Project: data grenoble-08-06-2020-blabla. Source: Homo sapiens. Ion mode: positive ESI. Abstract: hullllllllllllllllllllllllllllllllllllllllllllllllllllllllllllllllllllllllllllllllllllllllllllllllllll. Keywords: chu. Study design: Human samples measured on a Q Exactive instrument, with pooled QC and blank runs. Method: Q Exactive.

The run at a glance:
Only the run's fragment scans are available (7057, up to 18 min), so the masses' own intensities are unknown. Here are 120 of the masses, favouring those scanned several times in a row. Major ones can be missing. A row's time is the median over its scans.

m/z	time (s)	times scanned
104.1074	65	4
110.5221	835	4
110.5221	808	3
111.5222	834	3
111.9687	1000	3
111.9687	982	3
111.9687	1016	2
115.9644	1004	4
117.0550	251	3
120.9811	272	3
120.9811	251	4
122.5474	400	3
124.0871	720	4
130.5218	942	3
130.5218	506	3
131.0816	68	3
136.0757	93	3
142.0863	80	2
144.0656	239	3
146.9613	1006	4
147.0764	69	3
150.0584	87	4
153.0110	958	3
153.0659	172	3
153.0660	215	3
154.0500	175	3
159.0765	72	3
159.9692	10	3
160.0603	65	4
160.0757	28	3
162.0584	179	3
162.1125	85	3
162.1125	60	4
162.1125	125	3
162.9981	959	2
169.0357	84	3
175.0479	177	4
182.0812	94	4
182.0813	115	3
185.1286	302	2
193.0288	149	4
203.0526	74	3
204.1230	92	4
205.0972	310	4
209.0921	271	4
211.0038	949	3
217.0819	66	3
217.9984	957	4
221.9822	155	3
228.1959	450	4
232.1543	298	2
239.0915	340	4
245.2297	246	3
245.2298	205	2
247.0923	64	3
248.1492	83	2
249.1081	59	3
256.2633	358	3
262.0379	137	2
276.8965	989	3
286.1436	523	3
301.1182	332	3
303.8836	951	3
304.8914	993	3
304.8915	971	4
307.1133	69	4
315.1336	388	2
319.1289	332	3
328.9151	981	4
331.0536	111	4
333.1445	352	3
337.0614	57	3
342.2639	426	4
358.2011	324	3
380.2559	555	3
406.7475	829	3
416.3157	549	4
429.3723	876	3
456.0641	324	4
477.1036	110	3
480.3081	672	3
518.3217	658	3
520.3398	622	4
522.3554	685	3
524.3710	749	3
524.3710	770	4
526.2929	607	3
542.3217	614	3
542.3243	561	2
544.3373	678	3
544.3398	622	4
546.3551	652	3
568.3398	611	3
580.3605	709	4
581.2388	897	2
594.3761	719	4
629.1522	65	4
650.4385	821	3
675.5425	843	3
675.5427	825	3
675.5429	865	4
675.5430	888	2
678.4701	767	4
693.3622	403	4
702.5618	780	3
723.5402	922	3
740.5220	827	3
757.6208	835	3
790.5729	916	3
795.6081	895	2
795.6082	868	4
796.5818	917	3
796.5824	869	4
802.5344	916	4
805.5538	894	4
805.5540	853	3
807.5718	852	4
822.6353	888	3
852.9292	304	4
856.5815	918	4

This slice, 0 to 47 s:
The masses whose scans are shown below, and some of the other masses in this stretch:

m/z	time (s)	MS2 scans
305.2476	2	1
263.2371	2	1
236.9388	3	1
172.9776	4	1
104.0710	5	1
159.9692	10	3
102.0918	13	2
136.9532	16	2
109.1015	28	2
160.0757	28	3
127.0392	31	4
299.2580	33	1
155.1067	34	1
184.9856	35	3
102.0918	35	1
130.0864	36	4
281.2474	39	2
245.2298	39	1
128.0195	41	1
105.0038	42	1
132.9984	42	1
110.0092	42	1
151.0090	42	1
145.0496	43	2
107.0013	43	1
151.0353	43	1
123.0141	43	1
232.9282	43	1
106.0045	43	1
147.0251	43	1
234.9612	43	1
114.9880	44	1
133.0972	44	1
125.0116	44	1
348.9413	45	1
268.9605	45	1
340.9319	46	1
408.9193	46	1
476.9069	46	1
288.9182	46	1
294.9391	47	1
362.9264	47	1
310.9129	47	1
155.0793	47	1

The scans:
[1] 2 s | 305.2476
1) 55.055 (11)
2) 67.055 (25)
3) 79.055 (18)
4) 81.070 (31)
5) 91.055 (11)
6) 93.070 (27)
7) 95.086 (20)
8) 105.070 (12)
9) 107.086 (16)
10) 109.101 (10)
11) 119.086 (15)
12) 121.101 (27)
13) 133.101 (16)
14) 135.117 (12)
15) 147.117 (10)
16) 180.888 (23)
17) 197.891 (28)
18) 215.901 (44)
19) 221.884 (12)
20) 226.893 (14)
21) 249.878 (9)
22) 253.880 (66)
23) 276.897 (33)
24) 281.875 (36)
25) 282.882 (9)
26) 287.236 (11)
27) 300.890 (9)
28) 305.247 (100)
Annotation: Ion formula C20H33O2+; adduct and structure open.

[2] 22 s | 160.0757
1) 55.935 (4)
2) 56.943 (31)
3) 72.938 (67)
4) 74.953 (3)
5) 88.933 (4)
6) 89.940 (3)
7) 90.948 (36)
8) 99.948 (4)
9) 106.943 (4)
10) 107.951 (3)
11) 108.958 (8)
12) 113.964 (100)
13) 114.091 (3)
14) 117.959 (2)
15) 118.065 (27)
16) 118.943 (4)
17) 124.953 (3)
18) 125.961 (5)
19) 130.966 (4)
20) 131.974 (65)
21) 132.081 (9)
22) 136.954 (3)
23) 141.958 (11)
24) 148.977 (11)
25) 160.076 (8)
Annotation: Best ion formula, uncertain: C10H10NO+. This spectrum alone may not be enough to confirm it. Much of the strong signal is not assigned to this ion.

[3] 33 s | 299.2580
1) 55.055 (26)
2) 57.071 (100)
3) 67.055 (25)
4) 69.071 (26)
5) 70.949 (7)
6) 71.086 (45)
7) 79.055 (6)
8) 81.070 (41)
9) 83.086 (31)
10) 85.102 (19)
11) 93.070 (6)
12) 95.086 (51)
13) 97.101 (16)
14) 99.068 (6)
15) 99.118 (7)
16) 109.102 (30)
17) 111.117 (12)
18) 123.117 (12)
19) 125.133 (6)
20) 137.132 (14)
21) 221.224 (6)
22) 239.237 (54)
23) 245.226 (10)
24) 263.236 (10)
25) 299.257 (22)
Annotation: Likely the lipid MG 15:0 (C18H36O4, [M+H-H2O]+).
Peak assignments: 55.055 C4H7+ | 57.071 C4H9+ | 67.055 C5H7+ | 69.071 C5H9+ | 71.086 C5H11+ | 79.055 C6H7+ | 81.070 C6H9+ | 83.086 C6H11+ | 85.102 C6H13+ | 93.070 C7H9+ | 95.086 C7H11+ | 97.101 C7H13+ | 99.118 C7H15+ | 109.102 C8H13+ loss of C10H22O3 | 111.117 C8H15+ loss of C10H20O3 | 123.117 C9H15+ loss of C9H20O3 | 125.133 C9H17+ loss of C9H18O3 | 137.132 C10H17+ loss of C8H18O3 | 239.237 C16H31O+ loss of C2H4O2 | 299.257 C18H35O3+ (precursor)

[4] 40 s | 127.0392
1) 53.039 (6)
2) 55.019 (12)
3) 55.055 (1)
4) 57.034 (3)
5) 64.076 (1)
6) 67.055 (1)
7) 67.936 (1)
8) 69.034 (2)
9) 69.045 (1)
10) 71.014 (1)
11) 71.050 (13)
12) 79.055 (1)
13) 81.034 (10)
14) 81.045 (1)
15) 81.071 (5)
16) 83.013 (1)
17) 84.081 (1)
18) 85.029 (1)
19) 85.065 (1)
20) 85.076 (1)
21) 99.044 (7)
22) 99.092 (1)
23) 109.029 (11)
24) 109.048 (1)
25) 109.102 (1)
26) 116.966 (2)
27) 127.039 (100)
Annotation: Ion formula C6H7O3+; adduct and structure open.
Peak assignments: 53.039 C4H5+ loss of C2H2O3 | 55.019 C3H3O+ loss of C3H4O2 | 55.055 C4H7+ loss of C2O3 | 57.034 C3H5O+ loss of C3H2O2 | 69.034 C4H5O+ loss of C2H2O2 | 71.014 C3H3O2+ loss of C3H4O | 71.050 C4H7O+ loss of C2O2 | 81.034 C5H5O+ loss of CH2O2 | 83.013 C4H3O2+ loss of C2H4O | 85.029 C4H5O2+ loss of C2H2O | 99.044 C5H7O2+ loss of CO | 109.029 C6H5O2+ loss of H2O | 127.039 C6H7O3+ (precursor)

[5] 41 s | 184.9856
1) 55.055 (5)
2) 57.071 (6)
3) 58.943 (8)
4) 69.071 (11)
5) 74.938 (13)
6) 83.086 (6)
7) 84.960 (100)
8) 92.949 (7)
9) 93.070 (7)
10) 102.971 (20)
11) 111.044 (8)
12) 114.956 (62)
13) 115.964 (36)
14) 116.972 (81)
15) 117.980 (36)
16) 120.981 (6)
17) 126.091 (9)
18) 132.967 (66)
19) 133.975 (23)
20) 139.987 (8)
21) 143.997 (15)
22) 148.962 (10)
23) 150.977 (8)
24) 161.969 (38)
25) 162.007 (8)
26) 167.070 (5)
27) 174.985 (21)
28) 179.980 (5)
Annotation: Likely inorganic or metal-containing ion.

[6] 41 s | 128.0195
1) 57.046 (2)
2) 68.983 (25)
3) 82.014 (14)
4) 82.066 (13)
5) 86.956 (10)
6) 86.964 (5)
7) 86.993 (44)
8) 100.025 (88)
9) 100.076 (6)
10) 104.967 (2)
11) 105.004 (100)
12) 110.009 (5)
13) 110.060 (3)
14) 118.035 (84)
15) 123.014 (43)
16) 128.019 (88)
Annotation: Probably not a sample metabolite as such: magnesium adduct ion, MgC3H6NO3+.

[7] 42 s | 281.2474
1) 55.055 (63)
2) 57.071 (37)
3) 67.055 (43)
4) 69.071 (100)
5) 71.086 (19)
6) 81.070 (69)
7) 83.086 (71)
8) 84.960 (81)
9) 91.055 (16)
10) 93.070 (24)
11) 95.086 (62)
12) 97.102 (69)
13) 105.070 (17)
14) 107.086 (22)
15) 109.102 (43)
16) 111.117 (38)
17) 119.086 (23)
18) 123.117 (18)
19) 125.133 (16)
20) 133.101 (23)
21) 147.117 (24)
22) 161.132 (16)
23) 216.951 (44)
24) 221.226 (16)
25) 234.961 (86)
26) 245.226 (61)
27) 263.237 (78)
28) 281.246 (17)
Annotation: Ion formula C18H33O2+; adduct and structure open.
Peak assignments: 55.055 C4H7+ | 57.071 C4H9+ | 67.055 C5H7+ | 69.071 C5H9+ | 71.086 C5H11+ | 81.070 C6H9+ | 83.086 C6H11+ loss of C12H22O2 | 91.055 C7H7+ | 93.070 C7H9+ loss of C11H24O2 | 95.086 C7H11+ loss of C11H22O2 | 97.102 C7H13+ loss of C11H20O2 | 105.070 C8H9+ | 107.086 C8H11+ loss of C10H22O2 | 109.102 C8H13+ loss of C10H20O2 | 111.117 C8H15+ loss of C10H18O2 | 119.086 C9H11+ | 123.117 C9H15+ loss of C9H18O2 | 125.133 C9H17+ loss of C9H16O2 | 133.101 C10H13+ | 147.117 C11H15+ | 245.226 C18H29+ loss of 2 H2O | 281.246 C18H33O2+ (precursor)

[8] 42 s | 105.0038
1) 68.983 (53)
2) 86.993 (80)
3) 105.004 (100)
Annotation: Probably not a sample metabolite as such: magnesium adduct ion, MgCH5O4+.

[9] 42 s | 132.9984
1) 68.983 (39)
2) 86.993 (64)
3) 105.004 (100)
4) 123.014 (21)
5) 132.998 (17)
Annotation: Probably not a sample metabolite as such: magnesium adduct ion, MgC2H5O5+.

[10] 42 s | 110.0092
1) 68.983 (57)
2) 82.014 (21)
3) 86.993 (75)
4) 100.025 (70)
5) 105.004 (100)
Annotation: Probably not a sample metabolite as such: magnesium adduct ion, MgC3H4NO2+.

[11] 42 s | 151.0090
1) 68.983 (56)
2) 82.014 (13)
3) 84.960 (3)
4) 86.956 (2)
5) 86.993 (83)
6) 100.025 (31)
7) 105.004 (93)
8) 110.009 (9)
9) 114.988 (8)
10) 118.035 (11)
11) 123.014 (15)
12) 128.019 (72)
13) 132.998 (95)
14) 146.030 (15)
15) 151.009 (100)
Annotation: Probably not a sample metabolite as such: magnesium adduct ion, MgC3H6NO3Na+.

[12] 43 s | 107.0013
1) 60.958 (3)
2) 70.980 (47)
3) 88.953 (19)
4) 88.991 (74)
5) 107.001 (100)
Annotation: Neutral losses: H2O to 88.991, 2 H2O to 70.980.

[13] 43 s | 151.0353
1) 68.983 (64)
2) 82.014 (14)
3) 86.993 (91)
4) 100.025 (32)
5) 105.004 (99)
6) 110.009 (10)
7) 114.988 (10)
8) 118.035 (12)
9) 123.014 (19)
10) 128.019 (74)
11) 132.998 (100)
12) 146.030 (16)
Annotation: Probably not a sample metabolite as such: magnesium adduct ion, MgC5H7N2O2+.

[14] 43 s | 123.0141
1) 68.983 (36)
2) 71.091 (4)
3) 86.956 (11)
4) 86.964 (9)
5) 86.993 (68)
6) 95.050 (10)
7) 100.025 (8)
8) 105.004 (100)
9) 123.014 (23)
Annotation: Probably not a sample metabolite as such: magnesium adduct ion, MgCH7O5+.

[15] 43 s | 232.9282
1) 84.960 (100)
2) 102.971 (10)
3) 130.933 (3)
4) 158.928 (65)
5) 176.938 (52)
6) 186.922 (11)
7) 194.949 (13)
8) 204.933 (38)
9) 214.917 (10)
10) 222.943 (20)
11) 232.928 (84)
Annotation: Likely inorganic or metal-containing ion.

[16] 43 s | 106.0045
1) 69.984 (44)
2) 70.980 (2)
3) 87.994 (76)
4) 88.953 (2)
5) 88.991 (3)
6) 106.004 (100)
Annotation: Neutral losses: H2O to 87.994, 2 H2O to 69.984.

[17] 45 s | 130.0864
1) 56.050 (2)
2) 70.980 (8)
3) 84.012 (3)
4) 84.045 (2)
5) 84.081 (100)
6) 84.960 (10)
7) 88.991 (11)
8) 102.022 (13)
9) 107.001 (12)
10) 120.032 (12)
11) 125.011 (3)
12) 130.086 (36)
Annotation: C6H12NO2+; most likely C6H11NO2 as [M+H]+. No structure assigned. Class: Carboxylic acids and derivatives.
Ranked candidates for C6H11NO2 [M+H]+: 0.12 Pipecolic acid, O=C(O)C1CCCCN1 | 0.05 cycloleucine, NC1(C(=O)O)CCCC1 | 0.03 2-iminohexanoic acid, CCCCC(=N)C(=O)O | 0.80 none of these
Peak assignments: 84.081 C5H10N+ loss of CH2O2 | 130.086 C6H12NO2+ (precursor)

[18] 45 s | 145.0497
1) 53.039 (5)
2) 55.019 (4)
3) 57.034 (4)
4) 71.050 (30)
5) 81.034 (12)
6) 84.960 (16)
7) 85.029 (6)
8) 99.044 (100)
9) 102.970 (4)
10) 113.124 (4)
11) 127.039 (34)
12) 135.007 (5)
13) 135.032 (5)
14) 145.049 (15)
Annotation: Ion formula C6H9O4+; adduct and structure open.
Peak assignments: 53.039 C4H5+ loss of C2H4O4 | 57.034 C3H5O+ loss of C3H4O3 | 71.050 C4H7O+ loss of C2H2O3 | 81.034 C5H5O+ loss of CH2O2 + H2O | 85.029 C4H5O2+ loss of C2H4O2 | 99.044 C5H7O2+ loss of CH2O2 | 127.039 C6H7O3+ loss of H2O | 145.049 C6H9O4+ (precursor)

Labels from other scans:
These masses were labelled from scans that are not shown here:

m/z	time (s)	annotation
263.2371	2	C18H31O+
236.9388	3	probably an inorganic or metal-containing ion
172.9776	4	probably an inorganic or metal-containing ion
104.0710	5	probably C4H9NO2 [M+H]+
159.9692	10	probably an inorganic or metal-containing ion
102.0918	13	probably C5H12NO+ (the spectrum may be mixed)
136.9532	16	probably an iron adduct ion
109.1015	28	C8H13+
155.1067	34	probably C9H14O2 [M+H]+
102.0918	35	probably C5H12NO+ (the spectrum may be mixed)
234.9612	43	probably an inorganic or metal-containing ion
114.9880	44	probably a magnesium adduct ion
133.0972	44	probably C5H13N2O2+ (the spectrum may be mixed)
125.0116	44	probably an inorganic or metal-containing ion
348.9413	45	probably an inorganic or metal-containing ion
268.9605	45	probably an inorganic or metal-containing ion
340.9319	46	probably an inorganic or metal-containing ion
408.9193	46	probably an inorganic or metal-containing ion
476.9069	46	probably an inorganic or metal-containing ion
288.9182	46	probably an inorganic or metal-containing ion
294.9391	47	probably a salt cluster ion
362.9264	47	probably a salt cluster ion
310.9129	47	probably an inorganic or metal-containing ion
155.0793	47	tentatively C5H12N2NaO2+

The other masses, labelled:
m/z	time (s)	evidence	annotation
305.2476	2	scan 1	probably C20H33O2+
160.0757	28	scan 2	tentatively C10H10NO+ (the spectrum may be mixed)
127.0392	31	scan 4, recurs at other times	C6H7O3+ (perhaps background, or a peak's tail)
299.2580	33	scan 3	likely MG 15:0, C18H36O4 [M+H-H2O]+
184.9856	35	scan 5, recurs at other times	probably an inorganic or metal-containing ion (perhaps background, or a peak's tail)
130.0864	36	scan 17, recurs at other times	probably C6H11NO2 [M+H]+ (perhaps background, or a peak's tail)
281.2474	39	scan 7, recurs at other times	C18H33O2+ (perhaps background, or a peak's tail)
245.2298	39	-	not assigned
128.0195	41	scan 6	probably a magnesium adduct ion
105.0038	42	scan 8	probably a magnesium adduct ion
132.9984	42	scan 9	probably a magnesium adduct ion
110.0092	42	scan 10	probably a magnesium adduct ion
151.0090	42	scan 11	probably a magnesium adduct ion
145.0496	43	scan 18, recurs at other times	C6H9O4+ (perhaps background, or a peak's tail)
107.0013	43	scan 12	not assigned
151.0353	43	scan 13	probably a magnesium adduct ion
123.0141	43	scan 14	probably a magnesium adduct ion
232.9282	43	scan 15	probably an inorganic or metal-containing ion
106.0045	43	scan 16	not assigned
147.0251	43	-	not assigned